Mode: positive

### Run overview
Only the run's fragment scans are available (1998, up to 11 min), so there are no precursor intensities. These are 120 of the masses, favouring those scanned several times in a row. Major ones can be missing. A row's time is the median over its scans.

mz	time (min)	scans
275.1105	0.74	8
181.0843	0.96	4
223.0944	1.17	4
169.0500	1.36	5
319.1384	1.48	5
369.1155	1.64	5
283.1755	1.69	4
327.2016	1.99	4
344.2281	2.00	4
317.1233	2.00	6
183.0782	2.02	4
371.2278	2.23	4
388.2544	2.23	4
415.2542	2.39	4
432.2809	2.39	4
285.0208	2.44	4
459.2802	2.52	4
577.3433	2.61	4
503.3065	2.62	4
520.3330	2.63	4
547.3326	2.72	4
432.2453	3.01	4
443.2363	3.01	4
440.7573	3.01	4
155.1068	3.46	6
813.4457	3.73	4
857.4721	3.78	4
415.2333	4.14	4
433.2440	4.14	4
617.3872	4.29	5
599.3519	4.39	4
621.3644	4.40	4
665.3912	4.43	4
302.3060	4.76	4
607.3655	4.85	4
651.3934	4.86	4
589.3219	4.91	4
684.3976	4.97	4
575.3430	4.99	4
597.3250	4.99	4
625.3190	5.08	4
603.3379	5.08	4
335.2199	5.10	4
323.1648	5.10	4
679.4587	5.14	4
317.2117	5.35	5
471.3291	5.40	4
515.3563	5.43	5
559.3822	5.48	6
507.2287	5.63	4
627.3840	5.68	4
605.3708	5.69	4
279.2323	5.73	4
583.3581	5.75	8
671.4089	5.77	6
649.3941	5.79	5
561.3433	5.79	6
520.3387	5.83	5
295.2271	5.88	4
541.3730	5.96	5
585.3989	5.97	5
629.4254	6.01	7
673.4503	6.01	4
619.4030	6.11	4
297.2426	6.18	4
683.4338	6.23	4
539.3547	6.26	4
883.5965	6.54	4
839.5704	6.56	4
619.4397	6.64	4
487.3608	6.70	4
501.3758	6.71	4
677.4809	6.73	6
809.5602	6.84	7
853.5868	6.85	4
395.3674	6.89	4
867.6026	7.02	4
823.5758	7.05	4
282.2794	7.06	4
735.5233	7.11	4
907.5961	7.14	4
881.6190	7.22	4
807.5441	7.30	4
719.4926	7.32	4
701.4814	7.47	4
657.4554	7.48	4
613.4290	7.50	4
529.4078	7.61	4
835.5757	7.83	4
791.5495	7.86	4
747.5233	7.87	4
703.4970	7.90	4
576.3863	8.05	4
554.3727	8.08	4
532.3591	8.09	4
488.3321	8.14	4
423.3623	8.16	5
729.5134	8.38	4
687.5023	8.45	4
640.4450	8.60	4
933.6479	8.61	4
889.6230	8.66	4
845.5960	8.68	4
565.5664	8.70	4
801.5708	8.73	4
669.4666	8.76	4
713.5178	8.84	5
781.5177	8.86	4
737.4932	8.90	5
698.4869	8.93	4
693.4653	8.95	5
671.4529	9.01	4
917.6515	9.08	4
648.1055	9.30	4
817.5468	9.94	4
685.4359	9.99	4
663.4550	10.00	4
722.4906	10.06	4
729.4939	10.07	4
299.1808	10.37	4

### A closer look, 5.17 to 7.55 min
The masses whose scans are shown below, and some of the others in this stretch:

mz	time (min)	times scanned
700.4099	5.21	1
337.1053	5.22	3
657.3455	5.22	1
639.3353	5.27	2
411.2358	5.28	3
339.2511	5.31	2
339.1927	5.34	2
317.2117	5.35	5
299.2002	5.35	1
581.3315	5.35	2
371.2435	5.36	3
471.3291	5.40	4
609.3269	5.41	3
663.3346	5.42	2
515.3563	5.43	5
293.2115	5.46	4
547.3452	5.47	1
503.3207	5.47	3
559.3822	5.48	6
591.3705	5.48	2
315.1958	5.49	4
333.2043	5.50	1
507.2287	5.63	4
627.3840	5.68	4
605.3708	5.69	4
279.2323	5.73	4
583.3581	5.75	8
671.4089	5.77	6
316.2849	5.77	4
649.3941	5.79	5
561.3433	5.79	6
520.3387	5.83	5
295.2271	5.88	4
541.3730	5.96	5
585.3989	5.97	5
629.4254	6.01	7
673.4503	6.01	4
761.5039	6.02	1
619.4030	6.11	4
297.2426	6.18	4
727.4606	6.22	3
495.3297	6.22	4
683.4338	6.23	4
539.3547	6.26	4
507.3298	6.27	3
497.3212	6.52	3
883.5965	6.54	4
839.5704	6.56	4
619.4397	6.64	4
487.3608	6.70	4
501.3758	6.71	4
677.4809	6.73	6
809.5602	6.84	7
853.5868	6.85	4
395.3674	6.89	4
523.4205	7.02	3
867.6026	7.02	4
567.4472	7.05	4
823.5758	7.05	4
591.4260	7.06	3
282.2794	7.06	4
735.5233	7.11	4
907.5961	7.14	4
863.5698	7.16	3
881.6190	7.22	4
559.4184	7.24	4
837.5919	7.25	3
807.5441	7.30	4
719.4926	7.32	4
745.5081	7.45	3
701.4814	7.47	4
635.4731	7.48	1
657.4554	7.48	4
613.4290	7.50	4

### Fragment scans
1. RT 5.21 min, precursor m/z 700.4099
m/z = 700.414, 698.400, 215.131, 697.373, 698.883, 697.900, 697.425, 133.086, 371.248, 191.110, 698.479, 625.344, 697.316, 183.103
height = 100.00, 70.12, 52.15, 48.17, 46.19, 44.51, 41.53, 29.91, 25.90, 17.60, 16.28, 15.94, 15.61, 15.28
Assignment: Unassigned.

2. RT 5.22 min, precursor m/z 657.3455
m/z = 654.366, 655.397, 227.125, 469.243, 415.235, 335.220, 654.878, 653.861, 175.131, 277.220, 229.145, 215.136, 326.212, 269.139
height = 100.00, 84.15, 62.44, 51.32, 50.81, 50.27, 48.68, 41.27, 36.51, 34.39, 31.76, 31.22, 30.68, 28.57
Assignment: Best ion formula, uncertain: C31H54NaO13+. This ion alone may not settle the call.

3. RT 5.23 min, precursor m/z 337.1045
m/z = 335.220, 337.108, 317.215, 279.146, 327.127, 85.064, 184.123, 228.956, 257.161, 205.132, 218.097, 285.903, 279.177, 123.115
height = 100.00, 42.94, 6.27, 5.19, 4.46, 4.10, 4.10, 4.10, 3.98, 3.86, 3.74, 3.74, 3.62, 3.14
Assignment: Best ion formula, uncertain: C18H18NaO5+. A better scan would help confirm this.

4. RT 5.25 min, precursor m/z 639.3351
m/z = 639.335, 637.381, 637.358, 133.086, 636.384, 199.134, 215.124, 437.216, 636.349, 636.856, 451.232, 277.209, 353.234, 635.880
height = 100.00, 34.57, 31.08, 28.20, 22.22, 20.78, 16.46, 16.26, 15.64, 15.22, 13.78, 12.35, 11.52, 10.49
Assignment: Best ion formula, uncertain: C31H52NaO12+. A better scan would help confirm this.

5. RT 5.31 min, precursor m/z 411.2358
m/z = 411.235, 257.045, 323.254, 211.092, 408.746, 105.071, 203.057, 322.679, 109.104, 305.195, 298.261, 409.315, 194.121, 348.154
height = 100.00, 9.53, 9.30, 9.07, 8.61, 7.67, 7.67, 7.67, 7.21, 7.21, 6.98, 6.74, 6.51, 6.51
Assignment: The ion is C20H36NaO7+. This ion alone may not settle the call.

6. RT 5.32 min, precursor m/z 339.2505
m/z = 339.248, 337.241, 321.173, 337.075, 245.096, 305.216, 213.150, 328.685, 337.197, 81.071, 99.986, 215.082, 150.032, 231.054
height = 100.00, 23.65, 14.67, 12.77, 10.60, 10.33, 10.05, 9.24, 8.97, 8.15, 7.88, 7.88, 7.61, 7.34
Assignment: No annotation.

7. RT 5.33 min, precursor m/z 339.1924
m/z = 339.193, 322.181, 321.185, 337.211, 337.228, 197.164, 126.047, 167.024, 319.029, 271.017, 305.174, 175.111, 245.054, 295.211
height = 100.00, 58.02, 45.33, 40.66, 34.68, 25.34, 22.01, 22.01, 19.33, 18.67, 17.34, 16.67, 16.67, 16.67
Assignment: Best ion formula, uncertain: C20H28NaO3+. A better scan would help confirm this.

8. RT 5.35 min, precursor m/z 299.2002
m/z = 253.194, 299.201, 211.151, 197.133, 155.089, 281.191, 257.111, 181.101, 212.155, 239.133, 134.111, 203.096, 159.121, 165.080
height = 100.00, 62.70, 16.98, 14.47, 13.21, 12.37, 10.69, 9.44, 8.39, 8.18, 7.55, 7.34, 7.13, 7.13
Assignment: The ion is C20H27O2+. A better scan would help confirm this.

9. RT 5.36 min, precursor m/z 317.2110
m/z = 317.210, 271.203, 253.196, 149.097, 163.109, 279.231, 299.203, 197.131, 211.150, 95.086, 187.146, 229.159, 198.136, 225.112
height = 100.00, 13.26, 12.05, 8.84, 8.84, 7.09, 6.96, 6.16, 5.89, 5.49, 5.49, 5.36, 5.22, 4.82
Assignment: Best ion formula, uncertain: C20H29O3+.

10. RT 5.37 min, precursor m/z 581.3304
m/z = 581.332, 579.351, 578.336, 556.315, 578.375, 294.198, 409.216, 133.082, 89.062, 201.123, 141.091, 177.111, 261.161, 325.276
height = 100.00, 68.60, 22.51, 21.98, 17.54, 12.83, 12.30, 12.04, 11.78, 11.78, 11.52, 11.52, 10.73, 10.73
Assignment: No confident match or formula.

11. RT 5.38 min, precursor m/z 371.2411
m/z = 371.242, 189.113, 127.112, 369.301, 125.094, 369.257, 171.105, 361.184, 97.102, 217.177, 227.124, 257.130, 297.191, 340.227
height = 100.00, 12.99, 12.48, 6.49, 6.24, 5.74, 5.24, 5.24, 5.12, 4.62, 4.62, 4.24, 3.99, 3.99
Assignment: Small ions: 127.112 C8H15O+, 97.102 C7H13+.

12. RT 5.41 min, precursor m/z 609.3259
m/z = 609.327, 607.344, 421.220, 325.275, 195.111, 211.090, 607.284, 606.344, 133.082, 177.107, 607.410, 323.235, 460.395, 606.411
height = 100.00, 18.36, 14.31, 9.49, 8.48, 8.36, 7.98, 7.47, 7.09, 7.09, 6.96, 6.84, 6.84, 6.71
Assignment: Best ion formula, uncertain: C30H50NaO11+. This ion alone may not settle the call.

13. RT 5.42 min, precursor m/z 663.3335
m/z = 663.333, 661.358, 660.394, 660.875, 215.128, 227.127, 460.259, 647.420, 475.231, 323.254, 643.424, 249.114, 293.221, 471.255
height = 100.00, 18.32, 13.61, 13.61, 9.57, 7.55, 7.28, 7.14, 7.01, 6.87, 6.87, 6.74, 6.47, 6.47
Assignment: Best ion formula, uncertain: C33H52NaO12+. A better scan would help confirm this.

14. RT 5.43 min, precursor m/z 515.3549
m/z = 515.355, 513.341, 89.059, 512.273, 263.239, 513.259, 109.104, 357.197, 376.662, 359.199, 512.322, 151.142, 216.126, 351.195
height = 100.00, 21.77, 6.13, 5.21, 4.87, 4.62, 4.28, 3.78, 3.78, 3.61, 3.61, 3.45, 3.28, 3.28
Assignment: Not annotated.

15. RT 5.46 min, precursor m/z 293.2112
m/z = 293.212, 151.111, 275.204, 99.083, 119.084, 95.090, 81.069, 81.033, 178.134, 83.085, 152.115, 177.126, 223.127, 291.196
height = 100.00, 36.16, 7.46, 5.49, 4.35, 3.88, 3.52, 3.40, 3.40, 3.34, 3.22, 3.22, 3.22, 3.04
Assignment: Best ion formula, uncertain: C18H29O3+.

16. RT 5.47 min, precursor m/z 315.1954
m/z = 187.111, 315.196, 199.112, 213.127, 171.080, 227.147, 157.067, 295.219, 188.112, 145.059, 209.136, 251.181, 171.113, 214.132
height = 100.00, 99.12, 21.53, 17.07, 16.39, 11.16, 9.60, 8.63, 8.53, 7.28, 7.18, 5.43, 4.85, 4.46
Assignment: [M+H]+ of C20H26O3; best candidate, uncertain: CC(C)c1ccc2c(c1)C(=O)CC1C(C)(C(=O)O)CCCC21C. Class: Prenol lipids.
Structure candidates for C20H26O3 [M+H]+, most likely first: CC(C)c1ccc2c(c1)C(=O)CC1C(C)(C(=O)O)CCCC21C, p=0.64; CC(C)c1ccc2c(c1)C(=O)CC1C(C)(C)CCCC21C(=O)O, p=0.06; CC(C)c1ccc2c(c1)C(=O)CC1C(C)(OC=O)CCCC21C, p=0.05; CC(C)c1ccc2c(c1)CC(=O)C1C(C)(C(=O)O)CCCC21C, p=0.04; CC(C)c1ccc2c(c1)C(=O)CC1(C)C(C(=O)O)CCCC21C, p=0.04; not listed, p=0.17
Peaks: 171.080: C12H11O+ loss of C8H16O2; 187.111: C13H15O+ loss of C7H12O2; 199.112: C14H15O+ loss of C6H12O2; 213.127: C15H17O+ loss of C5H10O2; 251.181: C19H23+ loss of CH2O2 + H2O; 315.196: C20H27O3+ (precursor)

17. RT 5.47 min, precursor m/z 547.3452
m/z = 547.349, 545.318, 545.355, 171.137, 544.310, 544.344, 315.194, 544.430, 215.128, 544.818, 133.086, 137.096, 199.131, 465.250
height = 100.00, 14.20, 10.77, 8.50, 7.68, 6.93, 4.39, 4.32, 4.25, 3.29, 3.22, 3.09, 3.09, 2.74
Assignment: Best ion formula, uncertain: C26H52NaO10+. The call may need more than this one scan.

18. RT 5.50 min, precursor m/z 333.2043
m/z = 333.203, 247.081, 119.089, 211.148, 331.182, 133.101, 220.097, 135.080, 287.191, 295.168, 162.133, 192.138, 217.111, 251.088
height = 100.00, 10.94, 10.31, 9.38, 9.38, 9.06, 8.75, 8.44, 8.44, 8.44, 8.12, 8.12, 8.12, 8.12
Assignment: Best ion formula, uncertain: C18H30NaO4+. This ion alone may not settle the call.

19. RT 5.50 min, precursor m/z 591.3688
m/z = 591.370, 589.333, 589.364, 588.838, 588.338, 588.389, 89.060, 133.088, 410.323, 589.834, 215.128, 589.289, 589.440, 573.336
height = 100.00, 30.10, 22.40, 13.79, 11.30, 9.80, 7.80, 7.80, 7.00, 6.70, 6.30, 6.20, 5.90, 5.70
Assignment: Small ions: 89.060 C4H9O2+. Possible markers: 89.060 (polyethylene glycol unit).

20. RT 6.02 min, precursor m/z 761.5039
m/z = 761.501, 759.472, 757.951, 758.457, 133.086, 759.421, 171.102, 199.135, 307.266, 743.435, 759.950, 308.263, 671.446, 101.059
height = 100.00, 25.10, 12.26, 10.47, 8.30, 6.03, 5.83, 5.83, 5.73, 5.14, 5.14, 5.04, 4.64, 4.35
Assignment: Small ions: 171.102 C9H15O3+.

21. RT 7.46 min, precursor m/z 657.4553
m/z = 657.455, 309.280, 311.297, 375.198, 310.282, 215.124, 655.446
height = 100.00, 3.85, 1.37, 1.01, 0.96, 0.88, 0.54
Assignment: Best ion formula, uncertain: C34H66NaO10+. A better scan would help confirm this.

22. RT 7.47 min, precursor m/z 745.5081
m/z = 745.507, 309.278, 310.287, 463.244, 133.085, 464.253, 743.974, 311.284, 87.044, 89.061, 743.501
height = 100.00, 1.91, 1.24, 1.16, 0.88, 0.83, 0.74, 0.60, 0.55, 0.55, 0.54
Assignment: Best ion formula, uncertain: C38H74NaO12+. A better scan would help confirm this.

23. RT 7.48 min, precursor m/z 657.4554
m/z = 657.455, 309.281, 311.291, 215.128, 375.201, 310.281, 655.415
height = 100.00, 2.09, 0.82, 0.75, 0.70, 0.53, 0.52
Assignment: The ion is C34H66NaO10+.

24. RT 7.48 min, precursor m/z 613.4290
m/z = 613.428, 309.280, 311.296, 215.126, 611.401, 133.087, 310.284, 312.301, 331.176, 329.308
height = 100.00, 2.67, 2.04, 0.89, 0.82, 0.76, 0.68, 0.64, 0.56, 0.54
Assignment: Ion C32H62NaO9+, likely [M+Na]+ of C32H62O9; structure open.
Structure candidates for C32H62O9 [M+Na]+, most likely first: CCCCCCCCC=CCCCCCCCC(=O)OCCOCCOCCOCCOCCOCCOCCO (in silico), p=0.15; CCCCCCCCC=CCCCCCCCCOCCOCC(OCCO)C1OCC(OCCO)C1OCCO, p=0.12; not listed, p=0.73
Peaks: 215.126: C9H20NaO4+; 309.280: C20H37O2+; 311.296: C20H39O2+; 331.176: C16H27O7+; 613.428: C32H62NaO9+ (precursor)

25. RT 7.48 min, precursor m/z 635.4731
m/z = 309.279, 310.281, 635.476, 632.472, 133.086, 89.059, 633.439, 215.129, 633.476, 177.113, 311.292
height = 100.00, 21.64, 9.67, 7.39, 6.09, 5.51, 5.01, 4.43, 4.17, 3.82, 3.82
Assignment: Tentatively CCCCCCCCC=CCCCCCCCC(=O)OCCOCCOCCOCCOCCOCCOCCOCCO or a related isomer (C34H66O10, [M+H]+).
Peaks: 215.129: C11H19O4+; 309.279: C20H37O2+; 635.476: C34H67O10+ (precursor)

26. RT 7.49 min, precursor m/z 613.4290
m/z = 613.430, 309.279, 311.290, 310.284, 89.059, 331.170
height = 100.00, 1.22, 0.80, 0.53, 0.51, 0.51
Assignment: The ion is C32H62NaO9+. A better scan would help confirm this.

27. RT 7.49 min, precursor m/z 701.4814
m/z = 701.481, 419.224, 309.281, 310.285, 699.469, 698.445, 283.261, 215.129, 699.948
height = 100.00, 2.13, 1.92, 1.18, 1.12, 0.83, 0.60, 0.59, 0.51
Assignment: Best ion formula, uncertain: C36H70NaO11+.

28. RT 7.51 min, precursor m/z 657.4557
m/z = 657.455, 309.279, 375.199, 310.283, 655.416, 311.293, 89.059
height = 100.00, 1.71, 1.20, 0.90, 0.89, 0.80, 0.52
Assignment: Appears at about the same time as scan 25, and together they fit one molecule, C34H66O10, as [M+H]+ there and [M+Na]+ here. Tentatively CCCCCCCCC=CCCCCCCCC(=O)OCCOCCOCCOCCOCCOCCOCCOCCO or a related isomer (C34H66O10, [M+Na]+).
Peaks: 309.279: C20H37O2+; 375.199: C16H32NaO8+; 657.455: C34H66NaO10+ (precursor)

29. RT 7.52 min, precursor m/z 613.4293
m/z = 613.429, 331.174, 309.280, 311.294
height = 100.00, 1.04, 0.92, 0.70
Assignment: Ion C32H62NaO9+, likely [M+Na]+ of C32H62O9; structure open. Class: Fatty Acyls.
Structure candidates for C32H62O9 [M+Na]+, most likely first: CCCCCCCCC=CCCCCCCCC(=O)OCCOCCOCCOCCOCCOCCOCCO (in silico), p=0.20; not listed, p=0.80
Peaks: 309.280: C20H37O2+; 311.294: C20H39O2+; 331.174: C14H28NaO7+; 613.429: C32H62NaO9+ (precursor)

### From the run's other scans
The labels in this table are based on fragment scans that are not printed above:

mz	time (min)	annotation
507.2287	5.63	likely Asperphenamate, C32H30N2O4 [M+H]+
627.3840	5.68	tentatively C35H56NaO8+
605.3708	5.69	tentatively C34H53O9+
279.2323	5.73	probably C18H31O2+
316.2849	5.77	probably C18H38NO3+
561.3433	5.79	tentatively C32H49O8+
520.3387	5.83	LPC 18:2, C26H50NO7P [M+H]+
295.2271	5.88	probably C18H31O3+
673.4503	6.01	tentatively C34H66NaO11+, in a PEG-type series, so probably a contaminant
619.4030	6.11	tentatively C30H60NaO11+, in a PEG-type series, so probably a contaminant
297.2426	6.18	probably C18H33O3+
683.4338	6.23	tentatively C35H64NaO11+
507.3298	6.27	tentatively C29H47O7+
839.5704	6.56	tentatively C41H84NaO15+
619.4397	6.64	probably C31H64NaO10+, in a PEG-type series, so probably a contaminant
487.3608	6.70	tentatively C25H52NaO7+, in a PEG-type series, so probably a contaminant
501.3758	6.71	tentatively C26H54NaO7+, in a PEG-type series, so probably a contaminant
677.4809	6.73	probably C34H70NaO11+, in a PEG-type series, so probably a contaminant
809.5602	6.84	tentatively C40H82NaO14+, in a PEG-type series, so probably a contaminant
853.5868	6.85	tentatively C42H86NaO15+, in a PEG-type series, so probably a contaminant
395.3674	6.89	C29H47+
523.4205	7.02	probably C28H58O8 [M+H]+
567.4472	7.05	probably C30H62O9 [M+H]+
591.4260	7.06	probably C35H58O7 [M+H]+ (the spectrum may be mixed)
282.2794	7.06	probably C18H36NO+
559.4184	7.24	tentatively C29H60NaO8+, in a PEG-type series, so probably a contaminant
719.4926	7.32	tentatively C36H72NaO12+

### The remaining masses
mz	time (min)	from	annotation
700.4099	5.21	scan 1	unknown
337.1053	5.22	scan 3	tentatively C18H18NaO5+
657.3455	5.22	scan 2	tentatively C31H54NaO13+
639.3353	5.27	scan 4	tentatively C31H52NaO12+
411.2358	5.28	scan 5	probably C20H36NaO7+
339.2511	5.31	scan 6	unknown
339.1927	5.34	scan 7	tentatively C20H28NaO3+
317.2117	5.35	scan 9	tentatively C20H29O3+
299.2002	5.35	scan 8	probably C20H27O2+
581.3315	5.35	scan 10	unknown
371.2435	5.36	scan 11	unknown
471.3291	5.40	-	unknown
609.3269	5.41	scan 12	tentatively C30H50NaO11+
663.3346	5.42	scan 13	tentatively C33H52NaO12+
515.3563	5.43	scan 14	unknown
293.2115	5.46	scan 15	tentatively C18H29O3+
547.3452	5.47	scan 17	tentatively C26H52NaO10+, in a PEG-type series, so probably a contaminant
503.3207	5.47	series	likely an ethoxylated polymer, one of a series with steps of C2H4O
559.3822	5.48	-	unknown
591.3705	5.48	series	likely an ethoxylated polymer, one of a series with steps of C2H4O
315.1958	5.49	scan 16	tentatively CC(C)c1ccc2c(c1)C(=O)CC1C(C)(C(=O)O)CCCC21C, C20H26O3 [M+H]+
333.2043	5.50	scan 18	tentatively C18H30NaO4+
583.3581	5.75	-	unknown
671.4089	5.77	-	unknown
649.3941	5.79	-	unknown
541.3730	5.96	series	likely an ethoxylated polymer, one of a series with steps of C2H4O
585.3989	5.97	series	likely an ethoxylated polymer, one of a series with steps of C2H4O
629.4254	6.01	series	likely an ethoxylated polymer, one of a series with steps of C2H4O
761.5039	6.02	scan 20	unknown
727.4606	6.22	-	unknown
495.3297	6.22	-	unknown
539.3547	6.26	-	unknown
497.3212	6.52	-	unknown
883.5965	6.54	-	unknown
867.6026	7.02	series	likely an ethoxylated polymer, one of a series with steps of C2H4O
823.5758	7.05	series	likely an ethoxylated polymer, one of a series with steps of C2H4O
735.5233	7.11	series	likely an ethoxylated polymer, one of a series with steps of C2H4O
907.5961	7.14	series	likely an ethoxylated polymer, one of a series with steps of C2H4O
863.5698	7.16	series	likely an ethoxylated polymer, one of a series with steps of C2H4O
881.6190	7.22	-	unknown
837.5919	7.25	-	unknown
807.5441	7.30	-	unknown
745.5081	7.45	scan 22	tentatively C38H74NaO12+
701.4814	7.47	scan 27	tentatively C36H70NaO11+
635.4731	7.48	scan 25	tentatively CCCCCCCCC=CCCCCCCCC(=O)OCCOCCOCCOCCOCCOCCOCCOCCO or an isomer, C34H66O10 [M+H]+, usually a lab contaminant
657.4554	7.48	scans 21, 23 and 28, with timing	probably [M+Na]+ of the molecule that gives 635.4731 (C34H66O10), usually a lab contaminant
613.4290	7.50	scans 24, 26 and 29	probably C32H62O9 [M+Na]+

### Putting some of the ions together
- At 7.48 min, 2 masses probably come from one molecule, tentatively CCCCCCCCC=CCCCCCCCC(=O)OCCOCCOCCOCCOCCOCCOCCOCCO or an isomer (C34H66O10), usually a lab contaminant: 635.4731 [M+H]+ and 657.4554 [M+Na]+.